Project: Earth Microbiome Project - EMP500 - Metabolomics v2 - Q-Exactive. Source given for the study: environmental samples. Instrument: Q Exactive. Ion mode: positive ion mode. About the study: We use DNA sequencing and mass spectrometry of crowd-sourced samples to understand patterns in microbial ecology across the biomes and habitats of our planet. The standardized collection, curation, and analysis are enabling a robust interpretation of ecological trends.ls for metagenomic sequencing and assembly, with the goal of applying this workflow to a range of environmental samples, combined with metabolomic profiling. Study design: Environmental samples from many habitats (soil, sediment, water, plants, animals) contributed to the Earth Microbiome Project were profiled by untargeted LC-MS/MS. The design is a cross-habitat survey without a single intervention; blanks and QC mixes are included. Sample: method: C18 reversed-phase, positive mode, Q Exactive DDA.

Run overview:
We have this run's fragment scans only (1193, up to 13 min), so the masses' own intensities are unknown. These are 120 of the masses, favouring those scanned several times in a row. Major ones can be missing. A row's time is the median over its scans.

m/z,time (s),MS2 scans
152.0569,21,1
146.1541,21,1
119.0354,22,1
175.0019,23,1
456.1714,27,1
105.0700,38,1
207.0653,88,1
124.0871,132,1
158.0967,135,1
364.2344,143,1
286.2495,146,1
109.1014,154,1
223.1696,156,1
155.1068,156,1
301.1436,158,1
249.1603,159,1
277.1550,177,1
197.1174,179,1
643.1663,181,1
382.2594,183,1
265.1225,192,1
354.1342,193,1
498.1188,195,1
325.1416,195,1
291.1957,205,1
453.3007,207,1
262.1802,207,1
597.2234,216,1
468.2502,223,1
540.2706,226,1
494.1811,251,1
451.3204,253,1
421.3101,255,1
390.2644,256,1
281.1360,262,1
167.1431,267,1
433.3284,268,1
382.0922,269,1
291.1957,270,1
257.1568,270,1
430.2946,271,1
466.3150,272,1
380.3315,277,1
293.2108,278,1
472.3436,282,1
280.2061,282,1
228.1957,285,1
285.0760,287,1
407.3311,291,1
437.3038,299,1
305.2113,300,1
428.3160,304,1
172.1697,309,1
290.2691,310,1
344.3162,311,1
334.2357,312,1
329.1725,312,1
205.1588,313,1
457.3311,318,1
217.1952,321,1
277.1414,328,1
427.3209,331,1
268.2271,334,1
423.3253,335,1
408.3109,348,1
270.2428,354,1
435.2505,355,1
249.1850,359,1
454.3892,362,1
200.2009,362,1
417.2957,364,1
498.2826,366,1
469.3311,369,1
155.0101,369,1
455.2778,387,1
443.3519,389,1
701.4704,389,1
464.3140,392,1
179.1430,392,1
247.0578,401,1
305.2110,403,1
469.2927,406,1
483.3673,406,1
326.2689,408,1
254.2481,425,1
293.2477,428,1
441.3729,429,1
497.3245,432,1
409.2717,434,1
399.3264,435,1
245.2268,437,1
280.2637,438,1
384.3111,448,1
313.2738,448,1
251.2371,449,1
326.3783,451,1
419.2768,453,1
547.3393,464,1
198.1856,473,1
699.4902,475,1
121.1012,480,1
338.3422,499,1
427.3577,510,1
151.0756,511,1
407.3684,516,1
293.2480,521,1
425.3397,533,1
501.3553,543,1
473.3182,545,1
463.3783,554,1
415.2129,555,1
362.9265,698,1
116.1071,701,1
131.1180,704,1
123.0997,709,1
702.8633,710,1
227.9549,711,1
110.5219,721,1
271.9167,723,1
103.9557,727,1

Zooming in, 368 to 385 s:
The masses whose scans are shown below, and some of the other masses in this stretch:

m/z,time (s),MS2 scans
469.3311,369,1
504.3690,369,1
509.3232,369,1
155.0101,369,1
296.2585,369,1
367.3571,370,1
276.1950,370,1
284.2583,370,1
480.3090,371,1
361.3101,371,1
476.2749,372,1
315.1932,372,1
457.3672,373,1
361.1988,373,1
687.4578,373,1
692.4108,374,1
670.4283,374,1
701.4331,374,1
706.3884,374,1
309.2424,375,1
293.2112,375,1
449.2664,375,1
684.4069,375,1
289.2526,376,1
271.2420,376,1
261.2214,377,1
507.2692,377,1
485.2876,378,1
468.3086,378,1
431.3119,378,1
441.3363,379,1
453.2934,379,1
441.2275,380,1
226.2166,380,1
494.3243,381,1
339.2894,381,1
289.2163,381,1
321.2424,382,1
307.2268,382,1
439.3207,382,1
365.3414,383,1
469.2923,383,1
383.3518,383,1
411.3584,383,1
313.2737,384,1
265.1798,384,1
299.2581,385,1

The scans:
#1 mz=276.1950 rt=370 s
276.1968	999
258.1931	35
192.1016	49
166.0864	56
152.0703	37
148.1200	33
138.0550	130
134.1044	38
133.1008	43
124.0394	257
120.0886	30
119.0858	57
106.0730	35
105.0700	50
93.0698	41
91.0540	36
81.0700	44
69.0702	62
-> Ion C17H26NO2+, likely [M+H]+ of C17H25NO2; structure open.
Peak assignments:
- 276.1968 = C17H26NO2+ precursor
- 192.1016 = C11H14NO2+
- 166.0864 = C9H12NO2+
- 152.0703 = C8H10NO2+
- 138.0550 = C7H8NO2+
- 124.0394 = C6H6NO2+
- 119.0858 = C9H11+
- 105.0700 = C8H9+
- 93.0698 = C7H9+
- 91.0540 = C7H7+
- 81.0700 = C6H9+
- 69.0702 = C5H9+
Structure candidates for C17H25NO2 [M+H]+, most likely first:
- CCC1Oc2cc[nH]c(=O)c2C2C(C)CC(C)CC12C 0.10
- CC1CC(C)C2c3c(ccn(O)c3=O)CC(C)C2(C)C1 0.08
- CCC1C2c3c(cc[nH]c3=O)OC1(C)CC(C)CC2C 0.06
- none of these 0.76

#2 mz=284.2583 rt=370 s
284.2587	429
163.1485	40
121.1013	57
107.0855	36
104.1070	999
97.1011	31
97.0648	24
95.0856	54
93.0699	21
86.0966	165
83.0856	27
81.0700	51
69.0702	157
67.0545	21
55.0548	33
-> The ion is C17H34NO2+.
Peak assignments:
- 284.2587 = C17H34NO2+ precursor
- 104.1070 = C5H14NO+
- 95.0856 = C7H11+
- 86.0966 = C5H12N+
- 81.0700 = C6H9+
- 69.0702 = C5H9+

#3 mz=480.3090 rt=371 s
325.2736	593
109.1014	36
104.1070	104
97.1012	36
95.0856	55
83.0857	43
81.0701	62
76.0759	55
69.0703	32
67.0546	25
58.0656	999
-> Ion C23H47NO7P+, likely [M+H]+ of C23H46NO7P; structure open. Likely class: Glycerophospholipids.
Peak assignments:
- 325.2736 = C20H37O3+
- 104.1070 = C5H14NO+
- 95.0856 = C7H11+
- 83.0857 = C6H11+
- 81.0701 = C6H9+
- 76.0759 = C3H10NO+
- 58.0656 = C3H8N+
Structure candidates for C23H46NO7P [M+H]+, most likely first:
- CCCCCCCC=CCCCCCCCC(=O)OCC(O)COP(=O)(O)OCCNC (in silico) 0.16
- CCCCCCC1CC1CCCCCCCC(=O)OCC(O)COP(=O)(O)OCCNC (in silico) 0.03
- none of these 0.81

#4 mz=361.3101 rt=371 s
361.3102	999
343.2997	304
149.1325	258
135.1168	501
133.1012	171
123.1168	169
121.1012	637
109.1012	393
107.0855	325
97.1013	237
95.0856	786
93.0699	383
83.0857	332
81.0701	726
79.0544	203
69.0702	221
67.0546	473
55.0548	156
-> Likely the lipid FA 24:4 (C24H40O2, [M+H]+).
Peak assignments:
- 361.3102 = C24H41O2+ precursor
- 343.2997 = C24H39O+
- 149.1325 = C11H17+
- 123.1168 = C9H15+
- 109.1012 = C8H13+
- 107.0855 = C8H11+
- 97.1013 = C7H13+
- 95.0856 = C7H11+
- 93.0699 = C7H9+
- 83.0857 = C6H11+
- 81.0701 = C6H9+
- 79.0544 = C6H7+
- 69.0702 = C5H9+
- 67.0546 = C5H7+
- 55.0548 = C4H7+

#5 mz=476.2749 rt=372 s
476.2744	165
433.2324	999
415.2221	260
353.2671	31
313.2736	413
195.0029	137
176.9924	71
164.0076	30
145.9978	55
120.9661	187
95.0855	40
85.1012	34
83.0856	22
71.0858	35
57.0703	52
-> [M+Na]+ of LPE 16:0, C21H44NO7P; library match, given at the level the spectrum supports. Belongs to lysophosphatidylethanolamine.
Peak assignments:
- 476.2744 = C21H44NNaO7P+ precursor
- 433.2324 = C19H39NaO7P+
- 415.2221 = C19H37NaO6P+
- 353.2671 = C19H38NaO4+
- 313.2736 = C19H37O3+
- 195.0029 = C3H9NaO6P+
- 176.9924 = C3H7NaO5P+
- 164.0076 = C2H8NNaO4P+
- 145.9978 = C2H6NNaO3P+
- 95.0855 = C7H11+
- 85.1012 = C6H13+
- 83.0856 = C6H11+
- 71.0858 = C5H11+
- 57.0703 = C4H9+

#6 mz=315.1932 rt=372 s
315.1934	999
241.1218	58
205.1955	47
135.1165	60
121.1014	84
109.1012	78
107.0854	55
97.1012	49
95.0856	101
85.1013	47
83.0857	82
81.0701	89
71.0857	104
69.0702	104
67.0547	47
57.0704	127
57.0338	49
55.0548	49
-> Ion C18H28NaO3+, likely [M+Na]+ of C18H28O3; structure open.
Peak assignments:
- 315.1934 = C18H28NaO3+ precursor
- 205.1955 = C15H25+
- 109.1012 = C8H13+
- 107.0854 = C8H11+
- 97.1012 = C7H13+
- 95.0856 = C7H11+
- 85.1013 = C6H13+
- 83.0857 = C6H11+
- 81.0701 = C6H9+
- 71.0857 = C5H11+
- 69.0702 = C5H9+
- 67.0547 = C5H7+
- 57.0704 = C4H9+
- 57.0338 = C3H5O+
- 55.0548 = C4H7+
Structure candidates for C18H28O3 [M+Na]+, most likely first:
- FA 18:4+1O, CCC=CCC1C(=O)C=CC1CCCCCCCC(=O)O 0.16
- none of these 0.84

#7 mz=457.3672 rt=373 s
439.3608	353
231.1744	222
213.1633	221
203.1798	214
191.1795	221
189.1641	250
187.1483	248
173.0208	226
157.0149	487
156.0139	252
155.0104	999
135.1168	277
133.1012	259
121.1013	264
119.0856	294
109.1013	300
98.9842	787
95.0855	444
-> Ion formula probably C30H49O3+.
Peak assignments:
- 231.1744 = C16H23O+
- 213.1633 = C16H21+
- 203.1798 = C15H23+
- 191.1795 = C14H23+
- 189.1641 = C14H21+
- 187.1483 = C14H19+
- 119.0856 = C9H11+
- 109.1013 = C8H13+
- 95.0855 = C7H11+
Structure candidates for C30H48O3 [M+H]+, most likely first:
- Oleanolic acid, CC1(C)CCC2(C(=O)O)CCC3(C)C(=CCC4C5(C)CCC(O)C(C)(C)C5CCC43C)C2C1 0.13
- Ursolic acid, CC1CCC2(C(=O)O)CCC3(C)C(=CCC4C5(C)CCC(O)C(C)(C)C5CCC43C)C2C1C 0.09
- Katonic acid, CC1(C(=O)O)CCC2(C)CCC3(C)C(=CCC4C5(C)CCC(O)C(C)(C)C5CCC43C)C2C1 0.08
- Beta-Boswellic acid, CC1CCC2(C)CCC3(C)C(=CCC4C5(C)CCC(O)C(C)(C(=O)O)C5CCC43C)C2C1C 0.05
- Masticadienolic acid, CC(=CCCC(C)C1CCC2(C)C3=CCC4C(C)(C)C(O)CCC4(C)C3CCC12C)C(=O)O 0.05
- none of these 0.60

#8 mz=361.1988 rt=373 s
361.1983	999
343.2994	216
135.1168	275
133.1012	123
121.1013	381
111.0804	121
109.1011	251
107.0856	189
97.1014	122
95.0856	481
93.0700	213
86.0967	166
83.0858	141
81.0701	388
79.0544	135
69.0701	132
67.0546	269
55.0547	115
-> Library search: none. No confident formula. Fragments with one fitting formula: 111.0804 C7H11O+, 109.1011 C8H13+, 107.0856 C8H11+, 97.1014 C7H13+, 95.0856 C7H11+, 93.0700 C7H9+, 86.0967 C5H12N+, 83.0858 C6H11+, 81.0701 C6H9+, 79.0544 C6H7+, 69.0701 C5H9+, 67.0546 C5H7+, 55.0547 C4H7+. Commonly read as 86.0967 (leucine or isoleucine immonium), though other structures fit.

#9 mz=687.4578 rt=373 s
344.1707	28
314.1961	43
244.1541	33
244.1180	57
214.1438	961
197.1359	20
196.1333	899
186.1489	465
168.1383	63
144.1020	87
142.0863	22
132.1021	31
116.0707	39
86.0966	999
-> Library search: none. Tentative formulas, best first: C39H63N2O8+, score 0.59. Under C39H63N2O8+: fragment formulas: 314.1961 C16H28NO5+, 244.1180 C11H18NO5+, 214.1438 C11H20NO3+, 196.1333 C11H18NO2+, 186.1489 C10H20NO2+, 168.1383 C10H18NO+, 144.1020 C7H14NO2+, 86.0966 C5H12N+.

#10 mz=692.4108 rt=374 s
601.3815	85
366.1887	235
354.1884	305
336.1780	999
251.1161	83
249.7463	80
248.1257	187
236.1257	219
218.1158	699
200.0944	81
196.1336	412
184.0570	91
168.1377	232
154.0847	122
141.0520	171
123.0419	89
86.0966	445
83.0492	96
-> Ion formula probably C34H59N3NaO10+. Likely class: Peptidomimetics.
Peak assignments:
- 601.3815 = C32H54N2NaO7+
- 366.1887 = C17H29NNaO6+
- 336.1780 = C16H27NNaO5+
- 251.1161 = C14H16N2NaO+
- 248.1257 = C12H19NNaO3+
- 236.1257 = C11H19NNaO3+
- 218.1158 = C11H17NNaO2+
- 196.1336 = C11H18NO2+
- 184.0570 = C3H10N3O6+
- 168.1377 = C10H18NO+
- 154.0847 = C6H13NNaO2+
- 141.0520 = C5H10NaO3+
- 123.0419 = C5H8NaO2+
- 86.0966 = C5H12N+
- 83.0492 = C5H7O+
Structure candidates for C34H59N3O10 [M+Na]+, most likely first:
- Enniatin L, CCC(C)(O)C1OC(=O)C(C(C)C)N(C)C(=O)C(C(C)C)OC(=O)C(C(C)C)N(C)C(=O)C(C(C)C)OC(=O)C(C(C)C)N(C)C1=O 0.28
- CCC(C)C1NC(=O)C(CC(C)CO)OC(=O)C(C(C)C)N(C)C(=O)C(C(C)C)OC(=O)C(C(C)C)N(C)C(=O)C(C(C)C)OC1=O (in silico) 0.03
- none of these 0.69

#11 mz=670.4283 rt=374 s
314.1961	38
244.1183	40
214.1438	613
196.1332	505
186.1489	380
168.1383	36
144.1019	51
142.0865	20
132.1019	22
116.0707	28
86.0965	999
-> [M+H]+ of C34H59N3O10; best candidate, uncertain: Enniatin L, CCC(C)(O)C1OC(=O)C(C(C)C)N(C)C(=O)C(C(C)C)OC(=O)C(C(C)C)N(C)C(=O)C(C(C)C)OC(=O)C(C(C)C)N(C)C1=O. Likely class: Peptidomimetics.
Peak assignments:
- 244.1183 = C11H18NO5+
- 214.1438 = C11H20NO3+
- 196.1332 = C11H18NO2+
- 186.1489 = C10H20NO2+
- 144.1019 = C7H14NO2+
- 86.0965 = C5H12N+
Structure candidates for C34H59N3O10 [M+H]+, most likely first:
- Enniatin L, CCC(C)(O)C1OC(=O)C(C(C)C)N(C)C(=O)C(C(C)C)OC(=O)C(C(C)C)N(C)C(=O)C(C(C)C)OC(=O)C(C(C)C)N(C)C1=O 0.51
- CC(C)C1OC(=O)C(C(C)C)N(C)C(=O)C(C(C)C)OC(=O)C(C(O)C(C)C)N(C)C(=O)C(C(C)C)OC(=O)C(C(C)C)N(C)C1=O (in silico) 0.03
- none of these 0.46

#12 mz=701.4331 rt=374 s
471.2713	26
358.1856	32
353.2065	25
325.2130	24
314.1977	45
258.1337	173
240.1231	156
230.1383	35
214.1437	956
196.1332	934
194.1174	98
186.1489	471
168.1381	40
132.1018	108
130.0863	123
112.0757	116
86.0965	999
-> Ion C34H61N4O11+, likely [M+NH4]+ of C34H57N3O11; structure open. Likely class: Peptidomimetics.
Peak assignments:
- 258.1337 = C12H20NO5+
- 240.1231 = C12H18NO4+
- 214.1437 = C11H20NO3+
- 196.1332 = C11H18NO2+
- 194.1174 = C11H16NO2+
- 186.1489 = C10H20NO2+
- 132.1018 = C6H14NO2+
- 130.0863 = C6H12NO2+
- 112.0757 = C6H10NO+
- 86.0965 = C5H12N+
Structure candidates for C34H57N3O11 [M+NH4]+, most likely first:
- CCC(C(=O)O)C1C(=O)OC(C(C)C)C(=O)N(C)C(C(C)C)C(=O)OC(C(C)C)C(=O)N(C)C(C(C)C)C(=O)OC(C(C)C)C(=O)N1C (in silico) 0.06
- CC(C)C1OC(=O)C(C(C)C)N(C)C(=O)C(C(C)C)OC(=O)C(C(C)CC(=O)O)N(C)C(=O)C(C(C)C)OC(=O)C(C(C)C)N(C)C1=O (in silico) 0.04
- CCC(C(=O)O)C1OC(=O)C(C(C)C)N(C)C(=O)C(C(C)C)OC(=O)C(C(C)C)N(C)C(=O)C(C(C)C)OC(=O)C(C(C)C)N(C)C1=O (in silico) 0.03
- none of these 0.87

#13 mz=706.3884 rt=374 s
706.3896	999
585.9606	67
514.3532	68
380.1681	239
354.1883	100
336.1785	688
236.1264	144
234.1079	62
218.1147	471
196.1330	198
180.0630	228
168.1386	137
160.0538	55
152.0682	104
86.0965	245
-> Appears at about the same time as scan 12, and the two masses fit one molecule, C34H57N3O11, as [M+NH4]+ there and [M+Na]+ here. So this ion is probably C34H57N3NaO11+.
Peak assignments:
- 706.3896 = C34H57N3NaO11+ precursor
- 380.1681 = C17H27NNaO7+
- 336.1785 = C16H27NNaO5+
- 236.1264 = C11H19NNaO3+
- 234.1079 = C8H16N3O5+
- 196.1330 = C11H18NO2+
- 168.1386 = C10H18NO+
- 152.0682 = C6H11NNaO2+
- 86.0965 = C5H12N+

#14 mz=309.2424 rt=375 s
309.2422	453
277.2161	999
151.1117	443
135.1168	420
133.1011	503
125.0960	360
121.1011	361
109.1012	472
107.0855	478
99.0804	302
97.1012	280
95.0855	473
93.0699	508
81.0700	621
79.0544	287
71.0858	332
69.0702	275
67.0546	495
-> Tentatively the lipid FA 18:3;O methyl ester (C19H32O3, [M+H]+).
Peak assignments:
- 309.2422 = C19H33O3+ precursor
- 277.2161 = C18H29O2+
- 151.1117 = C10H15O+
- 125.0960 = C8H13O+
- 109.1012 = C8H13+
- 107.0855 = C8H11+
- 99.0804 = C6H11O+
- 97.1012 = C7H13+
- 95.0855 = C7H11+
- 93.0699 = C7H9+
- 81.0700 = C6H9+
- 79.0544 = C6H7+
- 71.0858 = C5H11+
- 69.0702 = C5H9+
- 67.0546 = C5H7+

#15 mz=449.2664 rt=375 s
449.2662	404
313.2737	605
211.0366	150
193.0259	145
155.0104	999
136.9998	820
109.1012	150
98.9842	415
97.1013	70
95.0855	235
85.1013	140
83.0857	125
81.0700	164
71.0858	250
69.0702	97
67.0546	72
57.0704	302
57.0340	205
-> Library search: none. Tentative formulas, best first: C22H42O7P+, score 0.41. Fragments with one fitting formula: 109.1012 C8H13+, 97.1013 C7H13+, 95.0855 C7H11+, 85.1013 C6H13+, 83.0857 C6H11+, 81.0700 C6H9+, 71.0858 C5H11+, 69.0702 C5H9+, 67.0546 C5H7+, 57.0704 C4H9+, 57.0340 C3H5O+.

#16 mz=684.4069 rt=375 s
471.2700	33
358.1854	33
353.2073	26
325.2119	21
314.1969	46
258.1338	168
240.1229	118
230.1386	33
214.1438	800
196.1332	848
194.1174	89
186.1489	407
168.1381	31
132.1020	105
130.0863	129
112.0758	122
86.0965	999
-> Elutes with scan 12, and together they fit one molecule, C34H57N3O11, as [M+NH4]+ there and [M+H]+ here. So this ion is probably C34H58N3O11+.
Peak assignments:
- 314.1969 = C16H28NO5+
- 258.1338 = C12H20NO5+
- 240.1229 = C12H18NO4+
- 214.1438 = C11H20NO3+
- 196.1332 = C11H18NO2+
- 194.1174 = C11H16NO2+
- 186.1489 = C10H20NO2+
- 132.1020 = C6H14NO2+
- 130.0863 = C6H12NO2+
- 112.0758 = C6H10NO+
- 86.0965 = C5H12N+

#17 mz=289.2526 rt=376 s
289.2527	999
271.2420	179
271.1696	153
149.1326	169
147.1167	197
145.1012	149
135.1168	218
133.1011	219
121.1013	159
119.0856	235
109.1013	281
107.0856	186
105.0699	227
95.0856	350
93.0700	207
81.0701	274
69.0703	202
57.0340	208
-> The ion is C20H33O+.
Peak assignments:
- 289.2527 = C20H33O+ precursor
- 271.2420 = C20H31+
- 149.1326 = C11H17+
- 147.1167 = C11H15+
- 145.1012 = C11H13+
- 119.0856 = C9H11+
- 109.1013 = C8H13+
- 107.0856 = C8H11+
- 105.0699 = C8H9+
- 95.0856 = C7H11+
- 93.0700 = C7H9+
- 81.0701 = C6H9+
- 69.0703 = C5H9+
- 57.0340 = C3H5O+

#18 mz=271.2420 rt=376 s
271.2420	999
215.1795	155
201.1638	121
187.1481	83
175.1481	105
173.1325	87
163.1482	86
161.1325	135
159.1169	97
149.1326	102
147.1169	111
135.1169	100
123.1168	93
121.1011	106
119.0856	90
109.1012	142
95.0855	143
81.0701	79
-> The ion is C20H31+.
Peak assignments:
- 271.2420 = C20H31+ precursor
- 215.1795 = C16H23+
- 201.1638 = C15H21+
- 187.1481 = C14H19+
- 175.1481 = C13H19+
- 173.1325 = C13H17+
- 163.1482 = C12H19+
- 161.1325 = C12H17+
- 159.1169 = C12H15+
- 149.1326 = C11H17+
- 147.1169 = C11H15+
- 123.1168 = C9H15+
- 119.0856 = C9H11+
- 109.1012 = C8H13+
- 95.0855 = C7H11+
- 81.0701 = C6H9+

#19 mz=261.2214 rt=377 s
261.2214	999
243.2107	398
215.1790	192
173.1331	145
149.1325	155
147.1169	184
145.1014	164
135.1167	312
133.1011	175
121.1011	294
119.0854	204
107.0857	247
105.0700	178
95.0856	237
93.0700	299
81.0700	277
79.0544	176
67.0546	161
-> The ion is C18H29O+.
Peak assignments:
- 261.2214 = C18H29O+ precursor
- 243.2107 = C18H27+
- 215.1790 = C16H23+
- 173.1331 = C13H17+
- 149.1325 = C11H17+
- 147.1169 = C11H15+
- 145.1014 = C11H13+
- 119.0854 = C9H11+
- 107.0857 = C8H11+
- 105.0700 = C8H9+
- 95.0856 = C7H11+
- 93.0700 = C7H9+
- 81.0700 = C6H9+
- 79.0544 = C6H7+
- 67.0546 = C5H7+

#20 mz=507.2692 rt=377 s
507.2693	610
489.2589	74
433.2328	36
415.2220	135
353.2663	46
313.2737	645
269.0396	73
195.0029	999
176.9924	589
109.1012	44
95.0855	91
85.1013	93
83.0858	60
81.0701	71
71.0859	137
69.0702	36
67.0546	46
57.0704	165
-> [M+Na]+ of LPG 16:0, C22H45O9P.
Peak assignments:
- 507.2693 = C22H45NaO9P+ precursor
- 489.2589 = C22H43NaO8P+
- 415.2220 = C19H37NaO6P+
- 353.2663 = C19H38NaO4+
- 313.2737 = C19H37O3+
- 195.0029 = C3H9NaO6P+
- 176.9924 = C3H7NaO5P+
- 109.1012 = C8H13+
- 95.0855 = C7H11+
- 85.1013 = C6H13+
- 83.0858 = C6H11+
- 81.0701 = C6H9+
- 71.0859 = C5H11+
- 67.0546 = C5H7+
- 57.0704 = C4H9+

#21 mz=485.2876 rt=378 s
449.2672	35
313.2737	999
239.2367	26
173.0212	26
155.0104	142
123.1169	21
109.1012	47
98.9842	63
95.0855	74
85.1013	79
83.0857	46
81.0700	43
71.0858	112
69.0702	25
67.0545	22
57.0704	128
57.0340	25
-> Appears at about the same time as scan 20, and together they fit one molecule, C22H45O9P, as [M+Na]+ there and [M+H]+ here. Tentative: LPG 16:0 (C22H45O9P, [M+H]+). (lysophosphatidylglycerol).
Peak assignments:
- 449.2672 = C22H42O7P+
- 313.2737 = C19H37O3+
- 239.2367 = C16H31O+
- 173.0212 = C3H10O6P+
- 155.0104 = C3H8O5P+
- 109.1012 = C8H13+

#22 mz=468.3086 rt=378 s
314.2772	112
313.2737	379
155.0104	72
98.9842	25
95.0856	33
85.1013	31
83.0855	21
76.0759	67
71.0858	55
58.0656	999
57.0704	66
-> The ion is C22H47NO7P+. Likely class: Glycerophospholipids.
Peak assignments:
- 313.2737 = C19H37O3+
- 155.0104 = C3H8O5P+
- 76.0759 = C3H10NO+
- 71.0858 = C5H11+
- 58.0656 = C3H8N+
- 57.0704 = C4H9+

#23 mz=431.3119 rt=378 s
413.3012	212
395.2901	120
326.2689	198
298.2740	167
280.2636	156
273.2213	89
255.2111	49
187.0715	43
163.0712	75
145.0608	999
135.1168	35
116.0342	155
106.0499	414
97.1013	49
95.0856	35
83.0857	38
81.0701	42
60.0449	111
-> Ion C22H43N2O6+, likely [M+H]+ of C22H42N2O6; structure open. Likely class: Carboxylic acids and derivatives.
Peak assignments:
- 413.3012 = C22H41N2O5+
- 395.2901 = C22H39N2O4+
- 326.2689 = C19H36NO3+
- 298.2740 = C18H36NO2+
- 280.2636 = C18H34NO+
- 273.2213 = C19H29O+
- 255.2111 = C19H27+
- 187.0715 = C7H11N2O4+
- 163.0712 = C5H11N2O4+
- 145.0608 = C5H9N2O3+
- 116.0342 = C4H6NO3+
- 106.0499 = C3H8NO3+
- 97.1013 = C7H13+
- 81.0701 = C6H9+
- 60.0449 = C2H6NO+

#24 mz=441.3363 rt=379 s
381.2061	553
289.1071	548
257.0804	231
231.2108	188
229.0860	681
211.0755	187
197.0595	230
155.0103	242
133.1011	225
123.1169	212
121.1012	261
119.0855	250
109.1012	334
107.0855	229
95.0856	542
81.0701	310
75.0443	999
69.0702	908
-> The ion is C29H45O3+.
Peak assignments:
- 231.2108 = C17H27+
- 229.0860 = C14H13O3+
- 211.0755 = C14H11O2+
- 197.0595 = C13H9O2+
- 123.1169 = C9H15+
- 119.0855 = C9H11+
- 109.1012 = C8H13+
- 107.0855 = C8H11+
- 95.0856 = C7H11+
- 81.0701 = C6H9+
- 75.0443 = C3H7O2+
- 69.0702 = C5H9+
Structure candidates for C29H44O3 [M+H]+, most likely first:
- CC1C(=O)CCC2C3(C)CCC4CC5CC(C)(C)CCC5(C)CC4(C)C3C(=O)CC12C=O 0.06
- CC(C)=CCCC(C)C1CCC2(C)C3CCC4C(=O)COC(=O)CCC45CC35CCC12C 0.06
- none of these 0.88

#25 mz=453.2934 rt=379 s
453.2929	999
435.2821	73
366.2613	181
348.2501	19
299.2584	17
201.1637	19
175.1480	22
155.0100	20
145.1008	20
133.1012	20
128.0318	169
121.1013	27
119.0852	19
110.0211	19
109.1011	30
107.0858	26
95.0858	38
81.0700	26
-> Comes out with scan 23, and the two masses fit one molecule, C22H42N2O6, as [M+H]+ there and [M+Na]+ here. So this ion is probably C22H42N2NaO6+.
Peak assignments:
- 453.2929 = C22H42N2NaO6+ precursor
- 435.2821 = C22H40N2NaO5+
- 366.2613 = C19H37NNaO4+
- 348.2501 = C19H35NNaO3+
- 299.2584 = C18H35O3+
- 201.1637 = C15H21+
- 175.1480 = C13H19+
- 145.1008 = C11H13+
- 128.0318 = C3H7NNaO3+
- 119.0852 = C9H11+
- 110.0211 = C3H5NNaO2+
- 109.1011 = C8H13+
- 107.0858 = C8H11+
- 95.0858 = C7H11+
- 81.0700 = C6H9+
Structure candidates for C22H42N2O6 [M+Na]+, most likely first:
- N-3-hydroxy-13-methyl-hexadecanoyl glycyl-serine, CC(C)CCCCCCCCCCCC(O)CC(=O)NCC(=O)NC(CO)C(=O)O 0.08
- CCCCCCCCCCCCCCCC(=O)NC(CO)C(=O)NC(CO)C(=O)O (in silico) 0.04
- none of these 0.88

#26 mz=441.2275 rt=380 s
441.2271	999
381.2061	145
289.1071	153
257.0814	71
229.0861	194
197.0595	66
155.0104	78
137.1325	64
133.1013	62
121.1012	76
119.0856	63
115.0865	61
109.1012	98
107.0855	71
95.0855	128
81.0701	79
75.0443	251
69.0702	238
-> Ion formula probably C26H33O6+.
Peak assignments:
- 441.2271 = C26H33O6+ precursor
- 381.2061 = C24H29O4+
- 289.1071 = C16H17O5+
- 257.0814 = C15H13O4+
- 229.0861 = C14H13O3+
- 197.0595 = C13H9O2+
- 137.1325 = C10H17+
- 119.0856 = C9H11+
- 109.1012 = C8H13+
- 107.0855 = C8H11+
- 95.0855 = C7H11+
- 81.0701 = C6H9+
- 75.0443 = C3H7O2+
- 69.0702 = C5H9+

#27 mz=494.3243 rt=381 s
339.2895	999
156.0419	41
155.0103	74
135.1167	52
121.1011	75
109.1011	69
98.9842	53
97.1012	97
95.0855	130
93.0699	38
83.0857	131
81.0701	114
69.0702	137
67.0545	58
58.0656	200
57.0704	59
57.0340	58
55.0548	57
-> Ion C24H49NO7P+, likely [M+H]+ of C24H48NO7P; structure open. Likely class: Glycerophospholipids.
Peak assignments:
- 339.2895 = C21H39O3+
- 156.0419 = C3H11NO4P+
- 155.0103 = C3H8O5P+
- 109.1011 = C8H13+
- 98.9842 = H4O4P+
- 97.1012 = C7H13+
- 95.0855 = C7H11+
- 83.0857 = C6H11+
- 81.0701 = C6H9+
- 69.0702 = C5H9+
- 67.0545 = C5H7+
- 58.0656 = C3H8N+
- 57.0704 = C4H9+
- 57.0340 = C3H5O+
- 55.0548 = C4H7+
Structure candidates for C24H48NO7P [M+H]+, most likely first:
- CCCCCCCCC=CCCCCCCCC(=O)OCC(O)COP(=O)(O)OCCNC (in silico) 0.12
- none of these 0.88

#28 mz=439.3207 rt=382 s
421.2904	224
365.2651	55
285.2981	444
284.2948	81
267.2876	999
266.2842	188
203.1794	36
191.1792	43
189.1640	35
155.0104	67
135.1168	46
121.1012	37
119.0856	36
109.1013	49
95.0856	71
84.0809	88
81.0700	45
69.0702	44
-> The ion is C29H43O3+. This scan alone may not settle the call.

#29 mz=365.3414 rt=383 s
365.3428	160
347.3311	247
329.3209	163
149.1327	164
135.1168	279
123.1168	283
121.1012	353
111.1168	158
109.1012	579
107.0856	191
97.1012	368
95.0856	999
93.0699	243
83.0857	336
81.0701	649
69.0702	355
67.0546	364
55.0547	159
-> Level 3: related to FA 22:1, with +C2H2 (+26.0157 Da). 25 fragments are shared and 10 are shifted. Likely C24H44O2, observed as [M+H]+. Reads as C2H2 more (two carbons and a double bond). The link is tentative.
Peak assignments:
- 365.3428 = C24H45O2+ precursor
- 347.3311 = C24H43O+
- 329.3209 = C24H41+
- 149.1327 = C11H17+
- 123.1168 = C9H15+
- 111.1168 = C8H15+
- 109.1012 = C8H13+
- 107.0856 = C8H11+
- 97.1012 = C7H13+
- 95.0856 = C7H11+
- 93.0699 = C7H9+
- 83.0857 = C6H11+
- 81.0701 = C6H9+
- 69.0702 = C5H9+
- 67.0546 = C5H7+
- 55.0547 = C4H7+

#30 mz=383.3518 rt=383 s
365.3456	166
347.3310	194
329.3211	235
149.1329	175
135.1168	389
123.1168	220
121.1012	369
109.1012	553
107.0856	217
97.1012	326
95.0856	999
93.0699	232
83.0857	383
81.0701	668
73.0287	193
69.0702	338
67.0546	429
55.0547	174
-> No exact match. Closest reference: FA 22:1 ([M+H]+ 339.3258), shifted by +44.0262 (+C2H4O). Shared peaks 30, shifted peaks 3. So [M+H]+ of C24H46O3. Treat the relationship as a lead only.
Peak assignments:
- 347.3310 = C24H43O+
- 149.1329 = C11H17+
- 123.1168 = C9H15+
- 109.1012 = C8H13+
- 107.0856 = C8H11+
- 97.1012 = C7H13+
- 95.0856 = C7H11+
- 93.0699 = C7H9+
- 83.0857 = C6H11+
- 81.0701 = C6H9+
- 69.0702 = C5H9+
- 67.0546 = C5H7+
- 55.0547 = C4H7+

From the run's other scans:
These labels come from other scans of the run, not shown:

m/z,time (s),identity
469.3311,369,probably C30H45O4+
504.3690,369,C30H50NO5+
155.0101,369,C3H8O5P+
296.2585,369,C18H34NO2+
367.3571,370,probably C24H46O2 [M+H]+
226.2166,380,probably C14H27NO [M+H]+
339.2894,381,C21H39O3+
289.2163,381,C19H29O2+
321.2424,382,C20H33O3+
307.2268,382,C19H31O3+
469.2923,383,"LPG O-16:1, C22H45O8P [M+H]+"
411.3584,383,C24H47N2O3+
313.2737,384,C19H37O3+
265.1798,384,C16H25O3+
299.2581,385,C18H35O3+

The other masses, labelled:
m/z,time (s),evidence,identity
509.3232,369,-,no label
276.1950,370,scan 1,probably C17H25NO2 [M+H]+
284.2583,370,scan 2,C17H34NO2+
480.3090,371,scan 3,probably C23H46NO7P [M+H]+
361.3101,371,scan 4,"likely FA 24:4, C24H40O2 [M+H]+"
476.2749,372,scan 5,"putatively LPE 16:0, C21H44NO7P [M+Na]+"
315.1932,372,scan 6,probably C18H28O3 [M+Na]+
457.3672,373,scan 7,tentatively C30H49O3+
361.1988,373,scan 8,no label
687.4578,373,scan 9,no label
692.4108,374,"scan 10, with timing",probably [M+Na]+ of the molecule that gives 670.4283 (tentatively Enniatin L)
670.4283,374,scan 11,"tentatively Enniatin L, C34H59N3O10 [M+H]+"
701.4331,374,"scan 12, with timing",probably [M+NH4]+ of the molecule that gives 684.4069 (C34H57N3O11)
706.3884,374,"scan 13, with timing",probably [M+Na]+ of the molecule that gives 684.4069 (C34H57N3O11)
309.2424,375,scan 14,"tentatively FA 18:3;O methyl ester, C19H32O3 [M+H]+"
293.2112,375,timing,probably [M+H]+ of the molecule that gives 315.1932 (C18H28O3)
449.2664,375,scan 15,no label
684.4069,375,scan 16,probably C34H57N3O11 [M+H]+
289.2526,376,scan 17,C20H33O+
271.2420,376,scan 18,C20H31+
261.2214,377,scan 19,C18H29O+
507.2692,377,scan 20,"LPG 16:0, C22H45O9P [M+Na]+"
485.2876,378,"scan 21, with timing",probably [M+H]+ of the molecule that gives 507.2692 (LPG 16:0)
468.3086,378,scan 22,C22H47NO7P+
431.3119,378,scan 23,probably C22H42N2O6 [M+H]+
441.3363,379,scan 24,C29H45O3+
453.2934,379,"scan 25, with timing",probably [M+Na]+ of the molecule that gives 431.3119 (C22H42N2O6)
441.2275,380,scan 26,tentatively C26H33O6+
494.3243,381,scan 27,probably C24H48NO7P [M+H]+
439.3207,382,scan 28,probably C29H43O3+
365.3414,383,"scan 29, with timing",probably [M+H-H2O]+ of the molecule that gives 383.3518 (C24H46O3)
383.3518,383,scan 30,probably C24H46O3 [M+H]+

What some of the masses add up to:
- At 372 s, 2 masses probably come from one molecule, C18H28O3: 315.1932 [M+Na]+ and 293.2112 [M+H]+.
- At 374 s, 2 masses probably come from one molecule, tentatively Enniatin L (C34H59N3O10): 670.4283 [M+H]+ and 692.4108 [M+Na]+.
- At 375 s, 3 masses probably come from one molecule, C34H57N3O11: 684.4069 [M+H]+, 706.3884 [M+Na]+ and 701.4331 [M+NH4]+.
- At 377 s, 2 masses probably come from one molecule, LPG 16:0 (C22H45O9P): 507.2692 [M+Na]+ and 485.2876 [M+H]+.
- At 378 s, 2 masses probably come from one molecule, C22H42N2O6: 431.3119 [M+H]+ and 453.2934 [M+Na]+.
- At 383 s, 2 masses probably come from one molecule, C24H46O3: 383.3518 [M+H]+ and 365.3414 [M+H-H2O]+.